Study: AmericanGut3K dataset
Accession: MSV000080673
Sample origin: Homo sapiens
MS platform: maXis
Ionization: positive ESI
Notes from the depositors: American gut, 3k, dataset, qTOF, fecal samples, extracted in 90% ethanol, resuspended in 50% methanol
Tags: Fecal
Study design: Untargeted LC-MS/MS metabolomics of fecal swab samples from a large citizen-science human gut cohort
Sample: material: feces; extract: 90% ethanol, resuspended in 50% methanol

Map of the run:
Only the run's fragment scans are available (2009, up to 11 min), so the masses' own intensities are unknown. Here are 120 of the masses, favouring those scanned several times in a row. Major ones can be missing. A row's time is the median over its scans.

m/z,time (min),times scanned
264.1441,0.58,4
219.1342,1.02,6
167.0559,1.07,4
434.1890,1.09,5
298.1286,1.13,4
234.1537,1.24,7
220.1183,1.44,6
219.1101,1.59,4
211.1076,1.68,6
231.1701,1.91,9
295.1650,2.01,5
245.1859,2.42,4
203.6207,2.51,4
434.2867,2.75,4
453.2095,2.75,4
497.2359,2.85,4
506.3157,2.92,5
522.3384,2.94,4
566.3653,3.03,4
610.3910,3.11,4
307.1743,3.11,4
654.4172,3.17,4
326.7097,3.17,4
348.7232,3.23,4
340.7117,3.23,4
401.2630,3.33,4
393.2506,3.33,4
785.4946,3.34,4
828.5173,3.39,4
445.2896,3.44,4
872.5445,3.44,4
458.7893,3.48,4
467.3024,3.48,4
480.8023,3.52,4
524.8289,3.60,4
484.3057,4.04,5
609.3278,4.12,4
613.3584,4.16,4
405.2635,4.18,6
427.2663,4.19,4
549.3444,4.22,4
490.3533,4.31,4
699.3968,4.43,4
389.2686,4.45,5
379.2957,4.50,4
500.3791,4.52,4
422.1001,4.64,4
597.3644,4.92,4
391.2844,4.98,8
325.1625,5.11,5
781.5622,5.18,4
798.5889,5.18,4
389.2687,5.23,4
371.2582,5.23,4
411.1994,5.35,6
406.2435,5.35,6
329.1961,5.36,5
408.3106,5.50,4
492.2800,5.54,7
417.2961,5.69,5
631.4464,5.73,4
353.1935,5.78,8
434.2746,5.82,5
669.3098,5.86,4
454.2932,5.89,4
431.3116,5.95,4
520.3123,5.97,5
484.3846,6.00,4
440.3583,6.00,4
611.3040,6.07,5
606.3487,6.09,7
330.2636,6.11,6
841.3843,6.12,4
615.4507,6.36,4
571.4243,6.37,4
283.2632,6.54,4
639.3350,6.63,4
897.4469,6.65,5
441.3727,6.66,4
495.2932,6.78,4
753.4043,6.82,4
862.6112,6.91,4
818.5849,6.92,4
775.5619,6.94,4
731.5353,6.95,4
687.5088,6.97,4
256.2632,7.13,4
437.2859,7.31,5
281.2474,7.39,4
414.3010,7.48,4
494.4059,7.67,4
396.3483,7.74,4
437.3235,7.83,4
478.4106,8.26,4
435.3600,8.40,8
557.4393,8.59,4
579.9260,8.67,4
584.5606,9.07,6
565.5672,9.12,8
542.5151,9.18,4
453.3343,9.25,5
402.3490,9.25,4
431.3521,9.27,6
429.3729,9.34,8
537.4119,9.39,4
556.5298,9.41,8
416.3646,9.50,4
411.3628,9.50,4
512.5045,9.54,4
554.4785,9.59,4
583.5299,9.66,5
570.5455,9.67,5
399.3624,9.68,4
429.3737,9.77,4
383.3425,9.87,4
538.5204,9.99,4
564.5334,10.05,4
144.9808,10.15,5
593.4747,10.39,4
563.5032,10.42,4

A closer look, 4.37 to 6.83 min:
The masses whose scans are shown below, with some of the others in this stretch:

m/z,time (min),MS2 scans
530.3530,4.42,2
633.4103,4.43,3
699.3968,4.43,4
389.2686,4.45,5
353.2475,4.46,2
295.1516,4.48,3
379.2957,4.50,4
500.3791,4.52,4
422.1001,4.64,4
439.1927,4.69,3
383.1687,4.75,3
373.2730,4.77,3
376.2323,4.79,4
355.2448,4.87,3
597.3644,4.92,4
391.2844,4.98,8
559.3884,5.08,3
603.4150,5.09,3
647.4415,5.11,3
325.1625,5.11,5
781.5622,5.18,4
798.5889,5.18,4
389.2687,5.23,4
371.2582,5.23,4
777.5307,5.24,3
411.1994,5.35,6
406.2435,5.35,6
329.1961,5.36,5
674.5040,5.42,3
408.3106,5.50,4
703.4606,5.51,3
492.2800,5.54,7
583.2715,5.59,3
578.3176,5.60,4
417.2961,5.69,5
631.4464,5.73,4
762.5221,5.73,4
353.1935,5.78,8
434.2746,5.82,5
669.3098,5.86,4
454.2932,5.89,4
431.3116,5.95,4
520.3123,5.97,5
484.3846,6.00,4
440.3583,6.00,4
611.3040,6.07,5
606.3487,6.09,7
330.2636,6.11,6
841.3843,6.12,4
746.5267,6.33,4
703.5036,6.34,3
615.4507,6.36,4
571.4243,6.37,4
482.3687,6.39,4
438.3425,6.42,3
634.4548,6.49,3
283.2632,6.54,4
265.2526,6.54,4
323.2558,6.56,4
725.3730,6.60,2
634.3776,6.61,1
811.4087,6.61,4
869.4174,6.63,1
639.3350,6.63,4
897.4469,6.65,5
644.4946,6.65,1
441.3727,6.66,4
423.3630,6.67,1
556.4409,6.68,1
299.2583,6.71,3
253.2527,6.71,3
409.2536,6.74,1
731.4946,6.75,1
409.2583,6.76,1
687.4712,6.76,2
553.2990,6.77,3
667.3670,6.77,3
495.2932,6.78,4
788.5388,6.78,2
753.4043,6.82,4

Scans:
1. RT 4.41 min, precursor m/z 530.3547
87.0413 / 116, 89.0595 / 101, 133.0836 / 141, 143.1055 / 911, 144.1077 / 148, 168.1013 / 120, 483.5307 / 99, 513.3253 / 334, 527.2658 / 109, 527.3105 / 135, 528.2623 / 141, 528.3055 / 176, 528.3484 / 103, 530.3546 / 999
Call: [M+NH4]+ of C24H48O11; best candidate, uncertain: CCCCCC(=O)OCCOCCOCCOCCOCCOCCOCCOCCOCCO. This scan alone may not settle the call.
Structure candidates for C24H48O11 [M+NH4]+, most likely first: CCCCCC(=O)OCCOCCOCCOCCOCCOCCOCCOCCOCCO, p=66%; not listed, p=34%
Annotated peaks: 530.3546 = precursor; 513.3253 = C24H49O11+ (loss of NH3); 168.1013 = C9H14NO2+; 143.1055 = C8H15O2+; 89.0595 = C4H9O2+

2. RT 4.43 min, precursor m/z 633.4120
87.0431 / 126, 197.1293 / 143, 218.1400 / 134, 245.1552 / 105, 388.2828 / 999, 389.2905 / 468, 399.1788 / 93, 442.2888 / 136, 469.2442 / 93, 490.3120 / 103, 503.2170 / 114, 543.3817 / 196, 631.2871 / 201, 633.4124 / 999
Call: Low-mass fragments fit 87.0431 C4H7O2+.

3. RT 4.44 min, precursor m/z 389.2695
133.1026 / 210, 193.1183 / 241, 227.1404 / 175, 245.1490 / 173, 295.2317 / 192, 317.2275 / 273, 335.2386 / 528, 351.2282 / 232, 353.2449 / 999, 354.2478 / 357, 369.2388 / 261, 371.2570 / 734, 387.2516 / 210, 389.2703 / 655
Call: Neutral losses: H2O to 371.2570.

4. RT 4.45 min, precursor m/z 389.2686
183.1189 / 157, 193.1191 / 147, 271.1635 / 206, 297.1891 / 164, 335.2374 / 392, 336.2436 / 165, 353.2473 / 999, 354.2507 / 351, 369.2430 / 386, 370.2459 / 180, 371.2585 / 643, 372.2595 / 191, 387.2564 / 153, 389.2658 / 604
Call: [M+H-H2O]+ of C24H38O5; a weak lead is 7-Ketodeoxycholic acid, CC(CCC(=O)O)C1CCC2C3C(=O)CC4CC(O)CCC4(C)C3CC(O)C12C or something close to it. Likely class: Steroids and steroid derivatives.
Structure candidates, most likely first: 7-Ketodeoxycholic acid, CC(CCC(=O)O)C1CCC2C3C(=O)CC4CC(O)CCC4(C)C3CC(O)C12C as [M+H-H2O]+, p=35%; 3,12-Diketocholanic acid, CC(CCC(=O)O)C1CCC2C3CCC4CC(=O)CCC4(C)C3CC(=O)C12C as [M+H]+, p=13%; not listed, p=52%
Annotated peaks: 389.2658 = precursor; 371.2585 = C24H35O3+ (loss of H2O); 353.2473 = C24H33O2+ (loss of 2 H2O); 335.2374 = C24H31O+ (loss of 3 H2O)

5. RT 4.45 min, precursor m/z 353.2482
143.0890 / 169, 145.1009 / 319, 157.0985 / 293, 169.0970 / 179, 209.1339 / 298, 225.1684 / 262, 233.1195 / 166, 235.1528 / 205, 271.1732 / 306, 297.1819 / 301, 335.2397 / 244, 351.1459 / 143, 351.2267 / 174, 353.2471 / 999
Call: Best ion formula, uncertain: C24H33O2+. Some main peaks are unassigned, so the spectrum may be mixed.

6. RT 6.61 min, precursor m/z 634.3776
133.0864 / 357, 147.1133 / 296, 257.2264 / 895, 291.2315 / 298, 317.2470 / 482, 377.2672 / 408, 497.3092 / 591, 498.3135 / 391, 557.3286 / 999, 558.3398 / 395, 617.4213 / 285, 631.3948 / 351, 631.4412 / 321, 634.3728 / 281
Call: Best ion formula, uncertain: C31H56NO12+. Another ion of the same compound would help confirm this.
Annotated peaks: 634.3728 = precursor; 558.3398 = C29H50O10+•; 557.3286 = C29H49O10+ (loss of C2H7NO2); 497.3092 = C27H45O8+; 377.2672 = C23H37O4+; 317.2470 = C21H33O2+; 291.2315 = C19H31O2+; 257.2264 = C19H29+; 133.0864 = C6H13O3+

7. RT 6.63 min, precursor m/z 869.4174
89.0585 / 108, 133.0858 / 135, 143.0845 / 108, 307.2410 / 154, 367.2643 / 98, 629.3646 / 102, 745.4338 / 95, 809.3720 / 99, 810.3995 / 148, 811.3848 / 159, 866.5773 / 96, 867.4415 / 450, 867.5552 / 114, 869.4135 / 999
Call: Low-mass fragments fit 143.0845 C11H11+, 133.0858 C6H13O3+, 89.0585 C4H9O2+.

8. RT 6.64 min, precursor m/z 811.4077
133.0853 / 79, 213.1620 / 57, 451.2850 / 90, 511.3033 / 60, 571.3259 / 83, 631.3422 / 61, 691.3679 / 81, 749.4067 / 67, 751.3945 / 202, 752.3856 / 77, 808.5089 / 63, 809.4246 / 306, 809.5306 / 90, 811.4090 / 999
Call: Best ion formula, uncertain: C39H64NaO16+. This scan alone may not settle the call.

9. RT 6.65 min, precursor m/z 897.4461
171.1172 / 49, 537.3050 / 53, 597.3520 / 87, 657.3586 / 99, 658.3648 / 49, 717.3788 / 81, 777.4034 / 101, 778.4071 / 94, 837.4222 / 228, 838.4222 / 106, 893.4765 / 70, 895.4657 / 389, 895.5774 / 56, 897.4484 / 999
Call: Best ion formula, uncertain: C43H70NaO18+. This scan alone may not settle the call.
Annotated peaks: 897.4484 = precursor; 837.4222 = C41H66NaO16+ (loss of C2H4O2); 717.3788 = C37H58NaO12+; 657.3586 = C35H54NaO10+; 171.1172 = C13H15+

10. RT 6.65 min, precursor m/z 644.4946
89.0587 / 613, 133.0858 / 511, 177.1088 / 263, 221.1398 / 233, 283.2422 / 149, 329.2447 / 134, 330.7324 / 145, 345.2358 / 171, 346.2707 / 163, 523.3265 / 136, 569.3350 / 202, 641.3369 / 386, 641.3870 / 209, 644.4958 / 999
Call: Best ion formula, uncertain: C32H70NO11+.

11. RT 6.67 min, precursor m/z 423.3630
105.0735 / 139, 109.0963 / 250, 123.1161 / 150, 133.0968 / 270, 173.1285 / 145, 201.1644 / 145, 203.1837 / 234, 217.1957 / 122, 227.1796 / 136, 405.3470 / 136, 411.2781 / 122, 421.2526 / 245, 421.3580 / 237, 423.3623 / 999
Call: Best ion formula, uncertain: C30H47O+. Some main peaks are unassigned, so the spectrum may be mixed.

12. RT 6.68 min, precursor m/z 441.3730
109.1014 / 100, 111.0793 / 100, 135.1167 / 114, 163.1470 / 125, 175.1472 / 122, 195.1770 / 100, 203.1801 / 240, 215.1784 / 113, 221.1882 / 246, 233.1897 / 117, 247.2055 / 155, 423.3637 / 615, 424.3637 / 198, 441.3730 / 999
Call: Ion formula C30H49O2+; adduct and structure open. Likely class: Prenol lipids.
Annotated peaks: 441.3730 = precursor; 247.2055 = C17H27O+; 233.1897 = C16H25O+; 221.1882 = C15H25O+; 215.1784 = C16H23+; 175.1472 = C13H19+; 163.1470 = C12H19+; 135.1167 = C10H15+; 111.0793 = C7H11O+; 109.1014 = C8H13+

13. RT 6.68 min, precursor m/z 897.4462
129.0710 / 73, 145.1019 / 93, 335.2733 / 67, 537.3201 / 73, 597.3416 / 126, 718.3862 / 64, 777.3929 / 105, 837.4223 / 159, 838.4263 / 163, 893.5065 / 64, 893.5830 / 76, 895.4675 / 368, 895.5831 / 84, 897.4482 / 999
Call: Best ion formula, uncertain: C43H70NaO18+. This scan alone may not settle the call.

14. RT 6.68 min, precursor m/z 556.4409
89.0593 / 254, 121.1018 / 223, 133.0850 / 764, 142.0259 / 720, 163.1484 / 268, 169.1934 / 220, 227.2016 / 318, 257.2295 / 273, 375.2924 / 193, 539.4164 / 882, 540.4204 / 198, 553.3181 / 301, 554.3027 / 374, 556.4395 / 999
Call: C28H62NO9+; most likely C28H58O9 as [M+NH4]+. No structure assigned.

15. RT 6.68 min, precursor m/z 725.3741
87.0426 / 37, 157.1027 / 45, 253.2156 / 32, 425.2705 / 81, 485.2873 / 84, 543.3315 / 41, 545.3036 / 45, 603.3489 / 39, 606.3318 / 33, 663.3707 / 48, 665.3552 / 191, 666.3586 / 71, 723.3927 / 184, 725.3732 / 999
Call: Best ion formula, uncertain: C35H58NaO14+. This scan alone may not settle the call.
Annotated peaks: 725.3732 = precursor; 665.3552 = C35H53O12+; 663.3707 = C34H56NaO11+ (loss of CH2O3); 606.3318 = C31H51NaO10+•; 545.3036 = C29H46NaO8+; 543.3315 = C32H47O7+; 485.2873 = C27H42NaO6+; 425.2705 = C20H41O9+; 253.2156 = C16H29O2+

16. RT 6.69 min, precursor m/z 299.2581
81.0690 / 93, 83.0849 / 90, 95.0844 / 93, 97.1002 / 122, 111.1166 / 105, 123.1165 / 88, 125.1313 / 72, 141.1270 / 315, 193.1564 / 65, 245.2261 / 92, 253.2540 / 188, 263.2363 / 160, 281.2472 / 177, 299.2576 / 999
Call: C18H35O3+; most likely C18H34O3 as [M+H]+. No structure assigned. Likely class: Fatty Acyls.
Structure candidates for C18H34O3 [M+H]+, most likely first: 10-Oxooctadecanoic acid, CCCCCCCCC(=O)CCCCCCCCC(=O)O, p=26%; FA 18:1+1O, CCCCCCCCC1OC1CCCCCCCC(=O)O, p=5%; not listed, p=69%
Annotated peaks: 299.2576 = precursor; 281.2472 = C18H33O2+ (loss of H2O); 263.2363 = C18H31O+ (loss of 2 H2O); 245.2261 = C18H29+ (loss of 3 H2O); 141.1270 = C9H17O+; 125.1313 = C9H17+; 123.1165 = C9H15+; 111.1166 = C8H15+; 97.1002 = C7H13+; 95.0844 = C7H11+; 83.0849 = C6H11+; 81.0690 = C6H9+

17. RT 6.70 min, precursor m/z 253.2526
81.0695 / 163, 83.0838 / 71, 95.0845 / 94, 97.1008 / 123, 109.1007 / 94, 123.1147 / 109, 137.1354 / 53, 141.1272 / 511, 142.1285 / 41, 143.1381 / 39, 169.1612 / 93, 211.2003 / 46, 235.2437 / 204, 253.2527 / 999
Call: Best ion formula, uncertain: C17H33O+. This scan alone may not settle the call.
Structure candidates for C17H32O [M+H]+, most likely first: heptadec-16-en-7-one, C=CCCCCCCCCC(=O)CCCCCC, p=10%; 4-(4-pentylcyclohexyl)cyclohexan-1-ol, CCCCCC1CCC(C2CCC(O)CC2)CC1, p=5%; heptadec-16-en-2-one, C=CCCCCCCCCCCCCCC(C)=O, p=3%; not listed, p=82%
Annotated peaks: 253.2527 = precursor; 141.1272 = C9H17O+; 109.1007 = C8H13+; 97.1008 = C7H13+; 95.0845 = C7H11+; 81.0695 = C6H9+

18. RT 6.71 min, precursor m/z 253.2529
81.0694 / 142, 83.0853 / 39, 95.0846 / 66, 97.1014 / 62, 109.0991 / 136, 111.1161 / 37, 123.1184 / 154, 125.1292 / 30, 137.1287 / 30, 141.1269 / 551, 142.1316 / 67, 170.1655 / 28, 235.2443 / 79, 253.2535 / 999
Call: Best ion formula, uncertain: C17H33O+. This scan alone may not settle the call.
Annotated peaks: 253.2535 = precursor; 141.1269 = C9H17O+; 111.1161 = C8H15+; 97.1014 = C7H13+; 95.0846 = C7H11+; 83.0853 = C6H11+; 81.0694 = C6H9+

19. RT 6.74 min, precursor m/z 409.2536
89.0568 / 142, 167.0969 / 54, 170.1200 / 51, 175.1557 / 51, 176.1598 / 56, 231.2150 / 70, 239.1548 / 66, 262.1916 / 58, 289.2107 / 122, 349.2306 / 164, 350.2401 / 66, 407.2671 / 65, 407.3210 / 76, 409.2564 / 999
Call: Best ion formula, uncertain: C21H38NaO6+. This scan alone may not settle the call.

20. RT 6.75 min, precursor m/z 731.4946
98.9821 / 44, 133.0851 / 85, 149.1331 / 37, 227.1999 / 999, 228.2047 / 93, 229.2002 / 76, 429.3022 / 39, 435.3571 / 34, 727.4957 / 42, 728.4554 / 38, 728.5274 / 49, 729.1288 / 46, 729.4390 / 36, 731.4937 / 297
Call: Best ion formula, uncertain: C39H71O12+.
Annotated peaks: 731.4937 = precursor; 227.1999 = C14H27O2+; 133.0851 = C6H13O3+

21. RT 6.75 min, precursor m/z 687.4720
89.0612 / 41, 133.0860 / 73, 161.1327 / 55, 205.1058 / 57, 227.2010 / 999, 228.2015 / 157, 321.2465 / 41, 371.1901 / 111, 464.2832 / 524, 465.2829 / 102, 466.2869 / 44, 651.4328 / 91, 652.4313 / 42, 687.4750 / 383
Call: Low-mass fragments fit 161.1327 C12H17+, 133.0860 C6H13O3+.

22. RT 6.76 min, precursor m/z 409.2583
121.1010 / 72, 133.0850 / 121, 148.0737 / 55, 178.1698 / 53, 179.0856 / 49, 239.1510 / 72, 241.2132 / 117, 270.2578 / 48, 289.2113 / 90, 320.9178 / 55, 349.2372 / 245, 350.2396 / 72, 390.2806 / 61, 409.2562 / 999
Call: Best ion formula, uncertain: C23H37O6+.

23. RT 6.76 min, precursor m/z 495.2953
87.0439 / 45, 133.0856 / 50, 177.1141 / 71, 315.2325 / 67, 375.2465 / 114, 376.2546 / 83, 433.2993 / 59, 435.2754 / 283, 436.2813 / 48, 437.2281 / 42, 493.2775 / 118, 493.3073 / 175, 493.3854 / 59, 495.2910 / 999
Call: Best ion formula, uncertain: C25H44NaO8+. This scan alone may not settle the call.

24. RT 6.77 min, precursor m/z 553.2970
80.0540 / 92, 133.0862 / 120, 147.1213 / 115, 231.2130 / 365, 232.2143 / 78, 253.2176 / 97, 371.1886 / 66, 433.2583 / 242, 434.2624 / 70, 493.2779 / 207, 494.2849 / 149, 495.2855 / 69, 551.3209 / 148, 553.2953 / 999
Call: Low-mass fragments fit 133.0862 C6H13O3+.

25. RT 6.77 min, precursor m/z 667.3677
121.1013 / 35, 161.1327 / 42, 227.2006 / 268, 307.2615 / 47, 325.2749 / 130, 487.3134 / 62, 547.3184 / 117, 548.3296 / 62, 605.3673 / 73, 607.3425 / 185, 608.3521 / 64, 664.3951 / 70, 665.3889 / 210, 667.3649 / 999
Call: Neutral losses: C2H4O2 to 607.3425. Low-mass fragments fit 161.1327 C12H17+, 121.1013 C9H13+.

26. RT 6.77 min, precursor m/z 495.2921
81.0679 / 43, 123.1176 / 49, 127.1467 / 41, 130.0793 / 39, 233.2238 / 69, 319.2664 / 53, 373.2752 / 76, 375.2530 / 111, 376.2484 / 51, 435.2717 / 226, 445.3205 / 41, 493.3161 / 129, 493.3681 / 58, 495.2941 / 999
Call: Best ion formula, uncertain: C25H44NaO8+.

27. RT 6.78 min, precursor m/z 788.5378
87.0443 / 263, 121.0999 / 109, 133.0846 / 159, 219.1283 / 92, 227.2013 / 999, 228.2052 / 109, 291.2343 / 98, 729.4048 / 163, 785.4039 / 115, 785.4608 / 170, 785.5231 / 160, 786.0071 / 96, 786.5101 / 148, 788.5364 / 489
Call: Ion formula C38H78NO15+; adduct and structure open. This scan alone may not settle the call.

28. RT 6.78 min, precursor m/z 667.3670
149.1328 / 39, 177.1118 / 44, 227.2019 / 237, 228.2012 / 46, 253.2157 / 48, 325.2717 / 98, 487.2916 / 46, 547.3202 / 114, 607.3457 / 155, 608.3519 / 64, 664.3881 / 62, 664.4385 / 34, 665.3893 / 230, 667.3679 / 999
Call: Neutral losses: C2H4O2 to 607.3457. Low-mass fragments fit 149.1328 C11H17+.

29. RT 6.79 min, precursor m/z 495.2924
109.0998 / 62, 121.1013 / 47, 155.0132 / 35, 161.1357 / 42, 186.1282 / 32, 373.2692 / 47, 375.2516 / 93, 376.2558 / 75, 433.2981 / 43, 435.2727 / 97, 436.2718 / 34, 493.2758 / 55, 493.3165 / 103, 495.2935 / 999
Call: Low-mass fragments fit 121.1013 C9H13+.

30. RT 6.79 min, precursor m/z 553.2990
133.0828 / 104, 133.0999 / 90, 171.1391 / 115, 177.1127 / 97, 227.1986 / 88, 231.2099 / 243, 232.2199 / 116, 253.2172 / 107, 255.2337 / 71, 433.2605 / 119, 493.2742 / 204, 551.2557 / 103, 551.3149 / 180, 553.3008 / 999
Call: Neutral losses: C2H4O2 to 493.2742.

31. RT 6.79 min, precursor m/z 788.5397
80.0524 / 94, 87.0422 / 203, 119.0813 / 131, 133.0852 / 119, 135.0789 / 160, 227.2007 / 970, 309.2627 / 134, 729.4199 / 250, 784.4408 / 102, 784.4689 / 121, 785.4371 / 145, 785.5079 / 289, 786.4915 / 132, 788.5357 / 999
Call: Best ion formula, uncertain: C38H78NO15+. This scan alone may not settle the call.

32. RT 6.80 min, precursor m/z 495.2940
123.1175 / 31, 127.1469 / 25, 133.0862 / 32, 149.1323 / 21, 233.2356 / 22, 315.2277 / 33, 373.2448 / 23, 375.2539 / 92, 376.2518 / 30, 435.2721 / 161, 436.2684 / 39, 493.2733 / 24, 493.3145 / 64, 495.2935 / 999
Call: Best ion formula, uncertain: C25H44NaO8+. This scan alone may not settle the call.
Annotated peaks: 495.2935 = precursor; 375.2539 = C23H35O4+; 315.2277 = C19H32NaO2+; 149.1323 = C11H17+; 133.0862 = C6H13O3+; 127.1469 = C9H19+

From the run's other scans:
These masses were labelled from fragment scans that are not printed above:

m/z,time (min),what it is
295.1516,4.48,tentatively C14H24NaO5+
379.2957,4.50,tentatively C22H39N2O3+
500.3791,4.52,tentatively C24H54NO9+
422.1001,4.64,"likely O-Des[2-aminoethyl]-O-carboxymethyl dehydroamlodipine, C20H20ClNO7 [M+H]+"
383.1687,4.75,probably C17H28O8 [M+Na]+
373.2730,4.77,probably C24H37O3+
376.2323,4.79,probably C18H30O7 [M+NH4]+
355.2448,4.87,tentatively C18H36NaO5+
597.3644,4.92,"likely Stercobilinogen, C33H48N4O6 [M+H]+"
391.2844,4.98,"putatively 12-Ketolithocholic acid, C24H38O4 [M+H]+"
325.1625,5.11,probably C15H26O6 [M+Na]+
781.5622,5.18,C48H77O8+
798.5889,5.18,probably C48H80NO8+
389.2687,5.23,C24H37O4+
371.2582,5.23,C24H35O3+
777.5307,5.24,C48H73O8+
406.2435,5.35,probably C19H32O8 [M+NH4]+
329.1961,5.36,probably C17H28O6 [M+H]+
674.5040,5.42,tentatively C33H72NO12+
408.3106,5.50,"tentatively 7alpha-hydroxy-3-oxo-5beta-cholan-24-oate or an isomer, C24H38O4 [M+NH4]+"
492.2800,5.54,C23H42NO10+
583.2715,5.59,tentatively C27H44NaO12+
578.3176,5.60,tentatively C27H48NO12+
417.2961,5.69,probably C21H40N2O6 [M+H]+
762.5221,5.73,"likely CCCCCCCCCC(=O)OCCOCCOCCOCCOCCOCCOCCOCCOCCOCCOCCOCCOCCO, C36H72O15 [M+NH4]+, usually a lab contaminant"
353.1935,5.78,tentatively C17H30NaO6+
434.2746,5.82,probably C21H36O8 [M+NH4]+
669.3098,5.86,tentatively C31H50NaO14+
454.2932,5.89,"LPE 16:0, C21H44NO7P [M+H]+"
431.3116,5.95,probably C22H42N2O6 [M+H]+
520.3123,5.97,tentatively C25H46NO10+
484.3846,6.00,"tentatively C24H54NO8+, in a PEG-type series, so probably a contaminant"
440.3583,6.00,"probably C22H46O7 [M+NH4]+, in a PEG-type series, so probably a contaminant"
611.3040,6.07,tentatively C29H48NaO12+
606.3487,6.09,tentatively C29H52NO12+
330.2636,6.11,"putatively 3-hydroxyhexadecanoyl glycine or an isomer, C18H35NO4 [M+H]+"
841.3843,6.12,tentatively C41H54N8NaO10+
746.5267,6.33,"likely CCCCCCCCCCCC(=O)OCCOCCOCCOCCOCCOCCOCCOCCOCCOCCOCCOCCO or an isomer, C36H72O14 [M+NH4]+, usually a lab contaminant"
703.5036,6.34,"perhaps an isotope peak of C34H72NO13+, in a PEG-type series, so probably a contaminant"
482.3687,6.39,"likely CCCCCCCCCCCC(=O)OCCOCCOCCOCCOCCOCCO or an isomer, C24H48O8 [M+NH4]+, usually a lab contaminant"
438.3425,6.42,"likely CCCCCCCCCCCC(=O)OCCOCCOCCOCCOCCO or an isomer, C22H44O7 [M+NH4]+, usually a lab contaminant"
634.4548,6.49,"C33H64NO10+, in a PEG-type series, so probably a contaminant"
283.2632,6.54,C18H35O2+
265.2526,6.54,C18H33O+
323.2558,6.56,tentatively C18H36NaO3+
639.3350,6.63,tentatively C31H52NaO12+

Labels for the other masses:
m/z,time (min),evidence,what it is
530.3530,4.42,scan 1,"tentatively CCCCCC(=O)OCCOCCOCCOCCOCCOCCOCCOCCOCCO, C24H48O11 [M+NH4]+, usually a lab contaminant"
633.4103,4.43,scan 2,unknown
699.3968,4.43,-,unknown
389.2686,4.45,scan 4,"tentatively 7-Ketodeoxycholic acid or an isomer, C24H38O5 [M+H-H2O]+"
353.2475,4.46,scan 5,tentatively C24H33O2+ (the spectrum may be mixed)
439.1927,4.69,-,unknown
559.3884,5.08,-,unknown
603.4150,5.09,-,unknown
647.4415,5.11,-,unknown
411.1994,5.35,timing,probably [M+Na]+ of the molecule that gives 406.2435 (C19H32O8)
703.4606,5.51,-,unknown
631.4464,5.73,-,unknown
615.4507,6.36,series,"likely an ethoxylated polymer, one of a series 44.026 Da apart in neutral mass"
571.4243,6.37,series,"likely an ethoxylated polymer, one of a series 44.026 Da apart in neutral mass"
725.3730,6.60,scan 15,tentatively C35H58NaO14+
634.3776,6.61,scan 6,tentatively C31H56NO12+
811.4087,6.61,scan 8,tentatively C39H64NaO16+
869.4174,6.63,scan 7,unknown
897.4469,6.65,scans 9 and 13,tentatively C43H70NaO18+
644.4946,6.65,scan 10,tentatively C32H70NO11+
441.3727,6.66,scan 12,C30H49O2+
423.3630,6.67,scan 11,tentatively C30H47O+ (the spectrum may be mixed)
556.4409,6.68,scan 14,probably C28H58O9 [M+NH4]+
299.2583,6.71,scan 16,probably C18H34O3 [M+H]+
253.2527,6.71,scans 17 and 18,tentatively C17H33O+
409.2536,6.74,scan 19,tentatively C21H38NaO6+
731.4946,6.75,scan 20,tentatively C39H71O12+
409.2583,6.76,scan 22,tentatively C23H37O6+
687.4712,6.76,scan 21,unknown
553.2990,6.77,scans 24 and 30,unknown
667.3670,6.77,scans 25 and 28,unknown
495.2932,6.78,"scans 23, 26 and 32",tentatively C25H44NaO8+
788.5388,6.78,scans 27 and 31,probably C38H78NO15+
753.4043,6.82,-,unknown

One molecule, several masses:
- At 5.35 min, 2 masses probably come from one molecule, C19H32O8: 406.2435 [M+NH4]+ and 411.1994 [M+Na]+.